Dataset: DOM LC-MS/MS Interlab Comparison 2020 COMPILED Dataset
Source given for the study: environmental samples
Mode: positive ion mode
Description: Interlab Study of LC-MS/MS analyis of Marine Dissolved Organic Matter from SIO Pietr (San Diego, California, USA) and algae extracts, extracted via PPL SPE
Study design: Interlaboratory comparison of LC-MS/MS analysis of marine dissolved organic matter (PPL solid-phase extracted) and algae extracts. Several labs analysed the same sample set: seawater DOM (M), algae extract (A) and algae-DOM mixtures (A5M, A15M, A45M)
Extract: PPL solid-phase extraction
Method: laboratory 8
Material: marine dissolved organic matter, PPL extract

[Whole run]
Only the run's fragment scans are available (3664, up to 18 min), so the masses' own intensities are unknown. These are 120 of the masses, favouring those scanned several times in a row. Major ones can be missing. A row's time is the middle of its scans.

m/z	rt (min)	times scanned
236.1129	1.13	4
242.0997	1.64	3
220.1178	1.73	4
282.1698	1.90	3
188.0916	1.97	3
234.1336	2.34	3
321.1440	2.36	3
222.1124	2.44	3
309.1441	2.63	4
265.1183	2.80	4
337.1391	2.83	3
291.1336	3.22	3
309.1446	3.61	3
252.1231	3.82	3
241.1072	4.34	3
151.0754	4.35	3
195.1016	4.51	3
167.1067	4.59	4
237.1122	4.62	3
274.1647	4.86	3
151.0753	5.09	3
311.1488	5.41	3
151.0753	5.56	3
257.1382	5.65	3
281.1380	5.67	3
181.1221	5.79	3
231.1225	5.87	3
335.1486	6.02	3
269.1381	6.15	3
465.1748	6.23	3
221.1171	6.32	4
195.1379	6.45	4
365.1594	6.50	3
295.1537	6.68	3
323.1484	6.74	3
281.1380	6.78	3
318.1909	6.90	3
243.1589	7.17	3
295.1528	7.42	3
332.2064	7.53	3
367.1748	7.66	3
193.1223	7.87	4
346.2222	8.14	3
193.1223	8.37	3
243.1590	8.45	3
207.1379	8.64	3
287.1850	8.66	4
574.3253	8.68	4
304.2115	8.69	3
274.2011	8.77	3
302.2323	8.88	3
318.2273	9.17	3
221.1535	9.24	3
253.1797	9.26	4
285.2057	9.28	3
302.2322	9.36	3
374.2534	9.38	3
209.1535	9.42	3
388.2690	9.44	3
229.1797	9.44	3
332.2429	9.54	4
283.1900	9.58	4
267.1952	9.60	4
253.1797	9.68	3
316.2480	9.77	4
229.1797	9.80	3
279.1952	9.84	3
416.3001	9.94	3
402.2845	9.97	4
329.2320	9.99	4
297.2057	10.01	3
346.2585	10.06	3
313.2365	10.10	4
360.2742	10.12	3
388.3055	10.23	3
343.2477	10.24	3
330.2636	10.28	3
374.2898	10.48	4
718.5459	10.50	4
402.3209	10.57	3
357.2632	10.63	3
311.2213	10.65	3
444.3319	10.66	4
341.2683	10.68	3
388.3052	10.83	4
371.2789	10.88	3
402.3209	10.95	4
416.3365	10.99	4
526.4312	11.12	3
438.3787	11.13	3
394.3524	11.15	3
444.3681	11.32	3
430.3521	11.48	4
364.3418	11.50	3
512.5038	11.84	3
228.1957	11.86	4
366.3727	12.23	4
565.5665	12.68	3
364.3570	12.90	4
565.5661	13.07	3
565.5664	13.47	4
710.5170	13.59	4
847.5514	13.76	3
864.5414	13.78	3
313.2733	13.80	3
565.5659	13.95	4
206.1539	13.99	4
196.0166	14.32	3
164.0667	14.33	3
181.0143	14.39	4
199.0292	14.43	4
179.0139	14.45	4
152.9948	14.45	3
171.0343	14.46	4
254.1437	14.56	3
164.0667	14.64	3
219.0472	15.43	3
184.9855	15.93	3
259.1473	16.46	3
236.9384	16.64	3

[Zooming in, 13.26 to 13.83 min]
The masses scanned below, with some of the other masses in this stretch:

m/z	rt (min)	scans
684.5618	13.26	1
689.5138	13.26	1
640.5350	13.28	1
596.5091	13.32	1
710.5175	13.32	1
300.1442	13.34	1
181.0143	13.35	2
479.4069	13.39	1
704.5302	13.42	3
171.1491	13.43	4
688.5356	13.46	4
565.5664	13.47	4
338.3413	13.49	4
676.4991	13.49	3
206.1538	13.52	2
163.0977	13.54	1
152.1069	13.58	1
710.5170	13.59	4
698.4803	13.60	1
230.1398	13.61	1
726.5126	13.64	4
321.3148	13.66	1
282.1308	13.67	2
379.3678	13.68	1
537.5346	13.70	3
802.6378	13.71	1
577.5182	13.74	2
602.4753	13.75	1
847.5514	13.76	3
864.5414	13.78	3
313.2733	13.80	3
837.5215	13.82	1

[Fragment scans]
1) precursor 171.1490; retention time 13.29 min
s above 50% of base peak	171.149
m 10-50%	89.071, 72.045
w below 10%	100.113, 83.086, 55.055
Likely formula C9H18N2O ([M+H]+, ion C9H19N2O+). Estimated probability 0.89.
Annotated peaks:
- 171.149 = precursor
- 100.113 = C6H14N+
- 89.071 = C3H9N2O+
- 83.086 = C6H11+
- 72.045 = C3H6NO+
Possible structures for C9H18N2O [M+H]+ (probability):
- 3-Cyclohexyl-1,1-dimethylurea, CN(C)C(=O)NC1CCCCC1: 0.28
- none of these: 0.72

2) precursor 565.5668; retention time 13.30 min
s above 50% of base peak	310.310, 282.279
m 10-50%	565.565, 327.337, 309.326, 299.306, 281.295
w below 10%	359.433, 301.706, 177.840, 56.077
The ion is C36H73N2O2+. Estimated probability 1.00.
Annotated peaks:
- 565.565 = precursor
- 299.306 = C18H39N2O+
- 282.279 = C18H36NO+
- 281.295 = C18H37N2+

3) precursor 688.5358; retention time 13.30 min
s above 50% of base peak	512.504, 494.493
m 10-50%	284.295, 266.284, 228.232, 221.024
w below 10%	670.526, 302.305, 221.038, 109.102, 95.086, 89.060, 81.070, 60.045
Likely alpha-glucuronyl ceramide, CCCCCCCCCCCCCCCC(O)C(COC1OC(C(=O)O)C(O)C(O)C1O)NC(=O)CCCCCCCCCCCCC or a close isomer (C38H73NO9, [M+H]+). Estimated probability 0.74. Likely class: Sphingolipids.
Annotated peaks:
- 670.526 = C38H72NO8+
- 512.504 = C32H66NO3+
- 494.493 = C32H64NO2+
- 302.305 = C18H40NO2+
- 284.295 = C18H38NO+
- 266.284 = C18H36N+
- 228.232 = C14H30NO+
- 109.102 = C8H13+
- 95.086 = C7H11+
- 81.070 = C6H9+
- 60.045 = C2H6NO+

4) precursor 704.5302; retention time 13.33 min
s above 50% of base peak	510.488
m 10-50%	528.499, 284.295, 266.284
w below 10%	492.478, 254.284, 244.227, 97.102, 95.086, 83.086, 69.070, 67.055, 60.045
[M+H]+ of C38H73NO10; a weak lead is Alpha-Galactouronosylceramide II, CCCCCCCCCCCCCCCC(O)C(COC1OC(C(=O)O)C(O)C(O)C1O)NC(=O)C(O)CCCCCCCCCCCC or something close to it. Estimated probability 0.70.
Annotated peaks:
- 528.499 = C32H66NO4+
- 510.488 = C32H64NO3+
- 492.478 = C32H62NO2+
- 284.295 = C18H38NO+
- 266.284 = C18H36N+
- 244.227 = C14H30NO2+
- 97.102 = C7H13+
- 95.086 = C7H11+
- 60.045 = C2H6NO+

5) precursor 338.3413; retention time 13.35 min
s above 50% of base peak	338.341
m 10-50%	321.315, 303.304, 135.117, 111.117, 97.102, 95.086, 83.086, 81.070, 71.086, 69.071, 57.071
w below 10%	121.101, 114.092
Likely formula C22H43NO ([M+H]+, ion C22H44NO+). Estimated probability 0.95.
Annotated peaks:
- 338.341 = precursor
- 321.315 = C22H41O+
- 135.117 = C10H15+
- 121.101 = C9H13+
- 114.092 = C6H12NO+
- 111.117 = C8H15+
- 97.102 = C7H13+
- 95.086 = C7H11+
- 83.086 = C6H11+
- 81.070 = C6H9+
- 71.086 = C5H11+
- 69.071 = C5H9+
- 57.071 = C4H9+

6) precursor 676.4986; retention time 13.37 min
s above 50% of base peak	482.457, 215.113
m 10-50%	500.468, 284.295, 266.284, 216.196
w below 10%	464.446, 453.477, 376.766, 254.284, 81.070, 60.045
Likely formula C36H69NO10 ([M+H]+, ion C36H70NO10+). A better scan would help confirm this. Estimated probability 0.90.
Annotated peaks:
- 500.468 = C30H62NO4+
- 482.457 = C30H60NO3+
- 464.446 = C30H58NO2+
- 284.295 = C18H38NO+
- 266.284 = C18H36N+
- 254.284 = C17H36N+
- 216.196 = C12H26NO2+
- 81.070 = C6H9+
- 60.045 = C2H6NO+
Possible structures for C36H69NO10 [M+H]+ (probability):
- CCCCCCCCCCCCCCCC(O)C(COC1OC(C(=O)O)C(O)C(O)C1O)NC(=O)C(O)CCCCCCCCCC (in silico): 0.17
- none of these: 0.83

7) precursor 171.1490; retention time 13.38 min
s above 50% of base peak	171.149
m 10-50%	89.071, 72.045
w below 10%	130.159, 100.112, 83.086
Likely formula C9H18N2O ([M+H]+, ion C9H19N2O+). Estimated probability 0.89.
Annotated peaks:
- 171.149 = precursor
- 100.112 = C6H14N+
- 89.071 = C3H9N2O+
- 83.086 = C6H11+
- 72.045 = C3H6NO+
Possible structures for C9H18N2O [M+H]+ (probability):
- 3-Cyclohexyl-1,1-dimethylurea, CN(C)C(=O)NC1CCCCC1: 0.28
- none of these: 0.72

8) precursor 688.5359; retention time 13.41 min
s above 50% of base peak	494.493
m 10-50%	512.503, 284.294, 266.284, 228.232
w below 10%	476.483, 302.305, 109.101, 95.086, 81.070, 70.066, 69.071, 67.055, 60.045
Likely alpha-glucuronyl ceramide, CCCCCCCCCCCCCCCC(O)C(COC1OC(C(=O)O)C(O)C(O)C1O)NC(=O)CCCCCCCCCCCCC or a close isomer (C38H73NO9, [M+H]+). Estimated probability 0.74. Likely class: Sphingolipids.
Annotated peaks:
- 494.493 = C32H64NO2+
- 476.483 = C32H62NO+
- 302.305 = C18H40NO2+
- 266.284 = C18H36N+
- 228.232 = C14H30NO+
- 95.086 = C7H11+
- 60.045 = C2H6NO+

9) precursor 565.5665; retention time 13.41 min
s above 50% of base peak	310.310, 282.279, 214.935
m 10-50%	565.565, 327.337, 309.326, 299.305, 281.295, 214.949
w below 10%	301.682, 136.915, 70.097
Likely N-[2-(hexadecanoylamino)ethyl]octadecanamide, CCCCCCCCCCCCCCCCCC(=O)NCCNC(=O)CCCCCCCCCCCCCCC or a close isomer (C36H72N2O2, [M+H]+).

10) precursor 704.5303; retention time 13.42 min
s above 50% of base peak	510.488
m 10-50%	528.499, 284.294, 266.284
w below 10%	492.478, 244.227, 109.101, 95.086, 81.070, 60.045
[M+H]+ of C38H73NO10; a weak lead is Alpha-Galactouronosylceramide II, CCCCCCCCCCCCCCCC(O)C(COC1OC(C(=O)O)C(O)C(O)C1O)NC(=O)C(O)CCCCCCCCCCCC or something close to it. Estimated probability 0.70. Likely class: Sphingolipids.
Annotated peaks:
- 528.499 = C32H66NO4+
- 510.488 = C32H64NO3+
- 492.478 = C32H62NO2+
- 266.284 = C18H36N+
- 244.227 = C14H30NO2+
- 95.086 = C7H11+
- 60.045 = C2H6NO+

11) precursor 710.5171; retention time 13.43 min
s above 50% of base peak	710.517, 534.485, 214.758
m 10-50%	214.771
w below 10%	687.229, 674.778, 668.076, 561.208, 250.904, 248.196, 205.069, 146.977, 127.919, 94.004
The ion is C38H73NNaO9+. Another ion of the same compound would help confirm this.

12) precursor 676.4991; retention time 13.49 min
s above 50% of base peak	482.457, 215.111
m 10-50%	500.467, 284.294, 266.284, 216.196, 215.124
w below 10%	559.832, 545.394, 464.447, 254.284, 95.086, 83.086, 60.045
Likely formula C36H69NO10 ([M+H]+, ion C36H70NO10+). A better scan would help confirm this. Estimated probability 0.88.
Annotated peaks:
- 500.467 = C30H62NO4+
- 482.457 = C30H60NO3+
- 464.447 = C30H58NO2+
- 266.284 = C18H36N+
- 216.196 = C12H26NO2+
- 95.086 = C7H11+
- 83.086 = C6H11+
- 60.045 = C2H6NO+
Possible structures for C36H69NO10 [M+H]+ (probability):
- CCCCCCCCCCCCCCCC(O)C(COC1OC(C(=O)O)C(O)C(O)C1O)NC(=O)C(O)CCCCCCCCCC (in silico): 0.15
- none of these: 0.85

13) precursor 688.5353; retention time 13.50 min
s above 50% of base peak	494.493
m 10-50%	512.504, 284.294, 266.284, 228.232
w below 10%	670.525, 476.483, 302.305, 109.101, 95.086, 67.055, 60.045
Likely alpha-glucuronyl ceramide, CCCCCCCCCCCCCCCC(O)C(COC1OC(C(=O)O)C(O)C(O)C1O)NC(=O)CCCCCCCCCCCCC or a close isomer (C38H73NO9, [M+H]+). Estimated probability 0.75. Likely class: Sphingolipids.
Annotated peaks:
- 670.525 = C38H72NO8+
- 512.504 = C32H66NO3+
- 494.493 = C32H64NO2+
- 476.483 = C32H62NO+
- 302.305 = C18H40NO2+
- 228.232 = C14H30NO+
- 95.086 = C7H11+
- 60.045 = C2H6NO+

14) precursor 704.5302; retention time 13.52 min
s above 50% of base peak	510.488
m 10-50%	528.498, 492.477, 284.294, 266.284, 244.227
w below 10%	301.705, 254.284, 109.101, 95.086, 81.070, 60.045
[M+H]+ of C38H73NO10; a weak lead is Alpha-Galactouronosylceramide II, CCCCCCCCCCCCCCCC(O)C(COC1OC(C(=O)O)C(O)C(O)C1O)NC(=O)C(O)CCCCCCCCCCCC or something close to it. Estimated probability 0.70.
Annotated peaks:
- 528.498 = C32H66NO4+
- 510.488 = C32H64NO3+
- 266.284 = C18H36N+
- 254.284 = C17H36N+
- 244.227 = C14H30NO2+
- 95.086 = C7H11+
- 81.070 = C6H9+
- 60.045 = C2H6NO+

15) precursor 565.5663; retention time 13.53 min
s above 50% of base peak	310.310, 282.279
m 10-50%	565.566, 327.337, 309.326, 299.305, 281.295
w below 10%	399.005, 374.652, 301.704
The ion is C36H73N2O2+. Estimated probability 1.00.
Annotated peaks:
- 565.566 = precursor
- 327.337 = C20H43N2O+
- 309.326 = C20H41N2+
- 299.305 = C18H39N2O+
- 282.279 = C18H36NO+
- 281.295 = C18H37N2+

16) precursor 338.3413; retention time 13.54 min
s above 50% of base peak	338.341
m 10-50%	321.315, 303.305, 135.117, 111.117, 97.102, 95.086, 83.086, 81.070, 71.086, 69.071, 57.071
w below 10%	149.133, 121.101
Likely formula C22H43NO ([M+H]+, ion C22H44NO+). Estimated probability 0.95.
Annotated peaks:
- 338.341 = precursor
- 321.315 = C22H41O+
- 303.305 = C22H39+
- 149.133 = C11H17+
- 135.117 = C10H15+
- 121.101 = C9H13+
- 111.117 = C8H15+
- 97.102 = C7H13+
- 95.086 = C7H11+
- 83.086 = C6H11+
- 81.070 = C6H9+
- 71.086 = C5H11+
- 69.071 = C5H9+
- 57.071 = C4H9+

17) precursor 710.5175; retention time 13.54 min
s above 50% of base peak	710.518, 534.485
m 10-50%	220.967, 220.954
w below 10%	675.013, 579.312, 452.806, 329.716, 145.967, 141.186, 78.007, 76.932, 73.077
[M+Na]+ of C38H73NO9; a weak lead is alpha-glucuronyl ceramide, CCCCCCCCCCCCCCCC(O)C(COC1OC(C(=O)O)C(O)C(O)C1O)NC(=O)CCCCCCCCCCCCC or something close to it. Estimated probability 0.67. Likely class: Sphingolipids. Another ion of the same compound would help confirm this.
Annotated peaks:
- 710.518 = precursor
- 534.485 = C32H65NNaO3+

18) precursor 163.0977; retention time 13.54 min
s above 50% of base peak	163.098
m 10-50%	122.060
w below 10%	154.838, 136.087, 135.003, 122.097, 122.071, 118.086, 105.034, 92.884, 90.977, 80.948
The ion is C8H11N4+. A better scan would help confirm this.

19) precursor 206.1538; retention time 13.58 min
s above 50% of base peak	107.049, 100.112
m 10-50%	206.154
Likely formula C13H19NO ([M+H]+, ion C13H20NO+). Estimated probability 0.98. Likely class: Phenols.
Annotated peaks:
- 206.154 = precursor
- 107.049 = C7H7O+
- 100.112 = C6H14N+
Possible structures for C13H19NO [M+H]+ (probability):
- 2-[(cyclohexylamino)methyl]phenol, Oc1ccccc1CNC1CCCCC1: 0.46
- none of these: 0.54

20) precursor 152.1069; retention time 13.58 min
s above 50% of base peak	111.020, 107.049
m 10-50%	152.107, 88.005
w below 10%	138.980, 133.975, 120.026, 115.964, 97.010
Ion formula probably C9H14NO+. Some main peaks are unassigned, so the spectrum may be mixed.

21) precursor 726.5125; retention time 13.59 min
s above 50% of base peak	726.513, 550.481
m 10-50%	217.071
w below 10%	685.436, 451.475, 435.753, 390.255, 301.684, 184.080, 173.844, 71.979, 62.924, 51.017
Ion formula probably C38H73NNaO10+. Estimated probability 0.72.
Annotated peaks:
- 726.513 = precursor
- 550.481 = C32H65NNaO4+
- 217.071 = C9H13O6+

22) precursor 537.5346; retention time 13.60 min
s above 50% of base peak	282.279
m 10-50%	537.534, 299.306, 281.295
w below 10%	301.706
Likely N-[2-(hexadecanoylamino)ethyl]hexadecanamide, CCCCCCCCCCCCCCCC(=O)NCCNC(=O)CCCCCCCCCCCCCCC or a close isomer (C34H68N2O2, [M+H]+). Estimated probability 0.72.
Annotated peaks:
- 537.534 = precursor
- 299.306 = C18H39N2O+
- 282.279 = C18H36NO+
- 281.295 = C18H37N2+

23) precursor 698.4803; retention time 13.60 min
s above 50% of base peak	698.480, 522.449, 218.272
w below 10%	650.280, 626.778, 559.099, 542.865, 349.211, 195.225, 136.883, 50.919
The ion is C36H69NNaO10+. Another ion of the same compound would help confirm this.

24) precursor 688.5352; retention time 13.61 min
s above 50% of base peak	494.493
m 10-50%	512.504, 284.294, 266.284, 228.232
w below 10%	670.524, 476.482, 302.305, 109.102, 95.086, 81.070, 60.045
Likely alpha-glucuronyl ceramide, CCCCCCCCCCCCCCCC(O)C(COC1OC(C(=O)O)C(O)C(O)C1O)NC(=O)CCCCCCCCCCCCC or a close isomer (C38H73NO9, [M+H]+). Estimated probability 0.75.
Annotated peaks:
- 512.504 = C32H66NO3+
- 494.493 = C32H64NO2+
- 302.305 = C18H40NO2+
- 284.294 = C18H38NO+
- 266.284 = C18H36N+
- 228.232 = C14H30NO+
- 109.102 = C8H13+
- 95.086 = C7H11+
- 81.070 = C6H9+
- 60.045 = C2H6NO+

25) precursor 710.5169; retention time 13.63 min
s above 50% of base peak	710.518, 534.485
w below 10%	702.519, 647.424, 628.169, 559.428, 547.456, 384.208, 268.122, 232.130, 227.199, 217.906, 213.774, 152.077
The ion is C38H73NNaO9+. Another ion of the same compound would help confirm this.

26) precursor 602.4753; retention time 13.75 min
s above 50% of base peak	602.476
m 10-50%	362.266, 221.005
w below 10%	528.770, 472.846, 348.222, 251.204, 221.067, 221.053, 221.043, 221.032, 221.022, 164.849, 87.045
Ion formula probably C35H65NNaO5+. Another ion of the same compound would help confirm this.

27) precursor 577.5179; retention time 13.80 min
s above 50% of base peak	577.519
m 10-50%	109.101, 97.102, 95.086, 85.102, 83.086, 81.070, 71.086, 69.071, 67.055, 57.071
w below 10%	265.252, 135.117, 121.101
The ion is C37H69O4+. Estimated probability 1.00.
Annotated peaks:
- 577.519 = precursor
- 265.252 = C18H33O+
- 135.117 = C10H15+
- 121.101 = C9H13+
- 109.101 = C8H13+
- 97.102 = C7H13+
- 95.086 = C7H11+
- 85.102 = C6H13+
- 83.086 = C6H11+
- 81.070 = C6H9+
- 71.086 = C5H11+
- 69.071 = C5H9+
- 67.055 = C5H7+
- 57.071 = C4H9+

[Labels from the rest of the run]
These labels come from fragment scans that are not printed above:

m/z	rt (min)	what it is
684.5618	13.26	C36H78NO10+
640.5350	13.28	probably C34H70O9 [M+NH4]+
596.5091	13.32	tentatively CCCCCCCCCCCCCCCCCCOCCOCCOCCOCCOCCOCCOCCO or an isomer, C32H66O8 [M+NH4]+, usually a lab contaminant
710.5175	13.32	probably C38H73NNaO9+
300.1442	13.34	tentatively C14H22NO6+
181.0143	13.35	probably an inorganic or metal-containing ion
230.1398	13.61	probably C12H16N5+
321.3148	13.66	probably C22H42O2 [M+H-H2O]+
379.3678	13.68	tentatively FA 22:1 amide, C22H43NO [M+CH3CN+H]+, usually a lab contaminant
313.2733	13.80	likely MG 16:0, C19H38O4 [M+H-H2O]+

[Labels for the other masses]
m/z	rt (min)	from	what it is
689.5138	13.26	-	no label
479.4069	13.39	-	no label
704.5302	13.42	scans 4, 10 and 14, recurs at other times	tentatively Alpha-Galactouronosylceramide II or an isomer, C38H73NO10 [M+H]+ (perhaps background, or a peak's tail)
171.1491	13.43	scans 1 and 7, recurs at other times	probably C9H18N2O [M+H]+ (perhaps background, or a peak's tail)
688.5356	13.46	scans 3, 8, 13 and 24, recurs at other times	likely alpha-glucuronyl ceramide or an isomer, C38H73NO9 [M+H]+ (perhaps background, or a peak's tail)
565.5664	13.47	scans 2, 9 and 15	likely N-[2-(hexadecanoylamino)ethyl]octadecanamide or an isomer, C36H72N2O2 [M+H]+, usually a lab contaminant
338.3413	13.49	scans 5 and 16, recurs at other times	probably C22H43NO [M+H]+ (perhaps background, or a peak's tail)
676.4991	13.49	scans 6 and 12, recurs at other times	probably C36H69NO10 [M+H]+ (perhaps background, or a peak's tail)
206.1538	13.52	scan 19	probably C13H19NO [M+H]+
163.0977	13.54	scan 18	probably C8H11N4+
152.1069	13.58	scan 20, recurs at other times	tentatively C9H14NO+ (the spectrum may be mixed) (perhaps background, or a peak's tail)
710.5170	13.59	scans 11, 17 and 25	tentatively alpha-glucuronyl ceramide or an isomer, C38H73NO9 [M+Na]+
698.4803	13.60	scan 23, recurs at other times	probably C36H69NNaO10+ (perhaps background, or a peak's tail)
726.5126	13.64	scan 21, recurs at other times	tentatively C38H73NNaO10+ (perhaps background, or a peak's tail)
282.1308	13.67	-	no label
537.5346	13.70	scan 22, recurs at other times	likely N-[2-(hexadecanoylamino)ethyl]hexadecanamide or an isomer, C34H68N2O2 [M+H]+, usually a lab contaminant (perhaps background, or a peak's tail)
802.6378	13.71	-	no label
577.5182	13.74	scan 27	C37H69O4+
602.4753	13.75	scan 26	tentatively C35H65NNaO5+
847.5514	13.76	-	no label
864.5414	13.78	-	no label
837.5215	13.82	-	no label